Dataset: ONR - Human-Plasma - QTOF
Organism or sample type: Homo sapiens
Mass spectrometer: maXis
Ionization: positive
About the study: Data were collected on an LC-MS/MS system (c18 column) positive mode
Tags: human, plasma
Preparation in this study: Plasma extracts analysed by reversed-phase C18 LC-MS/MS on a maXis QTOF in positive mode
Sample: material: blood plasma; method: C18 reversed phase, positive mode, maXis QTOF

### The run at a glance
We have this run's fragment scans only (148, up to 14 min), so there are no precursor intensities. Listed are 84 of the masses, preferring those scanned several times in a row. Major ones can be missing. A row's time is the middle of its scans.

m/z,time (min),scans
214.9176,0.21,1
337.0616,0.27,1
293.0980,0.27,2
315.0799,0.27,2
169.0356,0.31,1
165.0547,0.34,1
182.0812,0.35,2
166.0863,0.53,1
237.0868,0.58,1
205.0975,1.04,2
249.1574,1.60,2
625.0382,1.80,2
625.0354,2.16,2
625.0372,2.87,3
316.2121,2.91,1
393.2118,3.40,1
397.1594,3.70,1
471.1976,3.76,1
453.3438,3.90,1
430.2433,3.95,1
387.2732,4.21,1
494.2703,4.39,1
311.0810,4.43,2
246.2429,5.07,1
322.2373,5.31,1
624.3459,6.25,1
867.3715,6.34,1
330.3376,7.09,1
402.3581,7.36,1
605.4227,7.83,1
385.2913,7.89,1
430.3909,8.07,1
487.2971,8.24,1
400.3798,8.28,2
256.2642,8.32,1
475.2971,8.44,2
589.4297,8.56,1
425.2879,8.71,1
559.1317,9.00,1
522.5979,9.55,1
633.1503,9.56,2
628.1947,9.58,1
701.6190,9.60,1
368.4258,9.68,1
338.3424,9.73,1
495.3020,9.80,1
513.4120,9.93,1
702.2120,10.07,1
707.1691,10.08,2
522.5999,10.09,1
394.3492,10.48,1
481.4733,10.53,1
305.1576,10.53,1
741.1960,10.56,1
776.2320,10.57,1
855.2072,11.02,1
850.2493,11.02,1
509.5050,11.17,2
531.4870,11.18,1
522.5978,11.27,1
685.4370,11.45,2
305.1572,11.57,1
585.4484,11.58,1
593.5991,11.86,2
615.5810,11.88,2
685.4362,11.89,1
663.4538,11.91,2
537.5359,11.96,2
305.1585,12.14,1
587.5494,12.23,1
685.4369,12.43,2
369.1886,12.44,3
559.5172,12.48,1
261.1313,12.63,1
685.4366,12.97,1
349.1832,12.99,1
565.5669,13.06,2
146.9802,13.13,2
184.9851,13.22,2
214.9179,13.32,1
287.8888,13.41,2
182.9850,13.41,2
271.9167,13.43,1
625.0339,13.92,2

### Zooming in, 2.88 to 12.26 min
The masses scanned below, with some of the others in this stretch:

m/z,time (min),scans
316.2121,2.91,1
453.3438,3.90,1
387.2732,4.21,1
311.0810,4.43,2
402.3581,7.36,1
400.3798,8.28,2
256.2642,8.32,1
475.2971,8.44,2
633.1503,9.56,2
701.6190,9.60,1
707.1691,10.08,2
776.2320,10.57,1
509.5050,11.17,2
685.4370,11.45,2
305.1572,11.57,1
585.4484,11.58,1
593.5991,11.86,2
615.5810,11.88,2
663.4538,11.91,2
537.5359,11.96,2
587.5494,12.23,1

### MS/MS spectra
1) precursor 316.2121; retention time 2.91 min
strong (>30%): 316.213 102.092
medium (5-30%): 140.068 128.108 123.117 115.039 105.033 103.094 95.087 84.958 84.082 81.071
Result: Ion C16H30NO5+, likely [M+H]+ of C16H29NO5; structure open. Likely class: Fatty Acyls.
Structure candidates for C16H29NO5 [M+H]+, most likely first:
  COC(=O)CCC(=O)OCCN1C(C)(C)CC(O)CC1(C)C 11%
  CC1(C)CC(OC(=O)CCCC(=O)O)CC(C)(C)N1CCO (in silico) 3%
  COC(=O)CCC(=O)OC1CC(C)(C)N(CCO)C(C)(C)C1 (in silico) 3%
  none of these 83%
Peaks:
  316.213 C16H30NO5+ (precursor)
  128.108 C7H14NO+ (C9H16O4 lost)
  123.117 C9H15+ (C7H15NO5 lost)
  115.039 C5H7O3+
  105.033 C7H5O+
  102.092 C5H12NO+

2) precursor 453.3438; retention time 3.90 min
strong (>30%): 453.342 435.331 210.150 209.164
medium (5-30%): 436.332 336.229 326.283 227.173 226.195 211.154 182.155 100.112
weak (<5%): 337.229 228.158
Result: Composition C24H45N4O4+; not identified further. A better scan would help confirm this.

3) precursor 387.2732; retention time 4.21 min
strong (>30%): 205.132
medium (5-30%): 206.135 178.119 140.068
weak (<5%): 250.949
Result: Tentative composition C20H36N4NaO2+.
Peaks:
  205.132 C10H18N2NaO+ (C10H18N2O lost)
  140.068 C5H11NNaO2+

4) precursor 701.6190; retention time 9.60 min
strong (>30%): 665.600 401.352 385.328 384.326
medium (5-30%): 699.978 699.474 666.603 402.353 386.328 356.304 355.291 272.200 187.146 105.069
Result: Tentative composition C44H81N2O4+. Likely class: Fatty Acyls.
Structure candidates for C44H80N2O4 [M+H]+, most likely first:
  CCCCCCC(O)CCCCCCCCCCC(=O)NCc1cccc(CNC(=O)CCCCCCCCCCC(O)CCCCCC)c1 28%
  CCCCCCC(O)CCCCCCCCCCC(=O)NCc1ccc(CNC(=O)CCCCCCCCCCC(O)CCCCCC)cc1 17%
  CCCCCCCC(O)CCCCCCCCCC(=O)NCc1cccc(CNC(=O)CCCCCCCCCC(O)CCCCCCC)c1 3%
  none of these 52%
Peaks:
  665.600 C44H77N2O2+ (2 H2O lost)
  401.352 C26H45N2O+
  384.326 C26H42NO+
  105.069 C8H9+

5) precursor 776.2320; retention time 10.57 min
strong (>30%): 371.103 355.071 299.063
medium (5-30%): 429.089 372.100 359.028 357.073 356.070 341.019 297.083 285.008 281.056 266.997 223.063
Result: Likely siloxane background ion.

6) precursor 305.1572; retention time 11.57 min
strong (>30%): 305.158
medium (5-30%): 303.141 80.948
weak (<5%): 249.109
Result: Tentative composition C12H26NaO7+.

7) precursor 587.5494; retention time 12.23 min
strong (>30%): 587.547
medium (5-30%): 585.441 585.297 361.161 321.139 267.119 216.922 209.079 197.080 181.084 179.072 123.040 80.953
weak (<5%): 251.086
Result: Likely inorganic or metal-containing ion. A better scan would help confirm this.

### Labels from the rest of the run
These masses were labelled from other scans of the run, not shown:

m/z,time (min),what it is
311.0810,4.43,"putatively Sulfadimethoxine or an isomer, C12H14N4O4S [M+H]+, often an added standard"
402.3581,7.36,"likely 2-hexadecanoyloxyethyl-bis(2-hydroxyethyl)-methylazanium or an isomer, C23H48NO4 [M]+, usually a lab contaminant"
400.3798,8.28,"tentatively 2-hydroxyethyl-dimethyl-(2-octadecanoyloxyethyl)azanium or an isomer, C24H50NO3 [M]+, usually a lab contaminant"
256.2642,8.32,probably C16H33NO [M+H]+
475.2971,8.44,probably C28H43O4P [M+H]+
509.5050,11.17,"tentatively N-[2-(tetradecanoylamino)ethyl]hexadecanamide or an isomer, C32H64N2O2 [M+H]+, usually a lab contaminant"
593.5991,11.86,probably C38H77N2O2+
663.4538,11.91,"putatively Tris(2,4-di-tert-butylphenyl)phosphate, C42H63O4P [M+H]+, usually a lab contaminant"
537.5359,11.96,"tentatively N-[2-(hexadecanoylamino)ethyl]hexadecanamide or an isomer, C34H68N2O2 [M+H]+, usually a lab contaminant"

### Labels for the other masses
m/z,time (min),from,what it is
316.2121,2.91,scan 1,probably C16H29NO5 [M+H]+
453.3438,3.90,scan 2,probably C24H45N4O4+
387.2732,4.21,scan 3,tentatively C20H36N4NaO2+
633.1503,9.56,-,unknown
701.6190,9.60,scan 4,tentatively C44H81N2O4+
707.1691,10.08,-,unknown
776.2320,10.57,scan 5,probably a siloxane background ion
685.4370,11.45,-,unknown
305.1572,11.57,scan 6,tentatively C12H26NaO7+
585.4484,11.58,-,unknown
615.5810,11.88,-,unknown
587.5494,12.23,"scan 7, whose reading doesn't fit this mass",unknown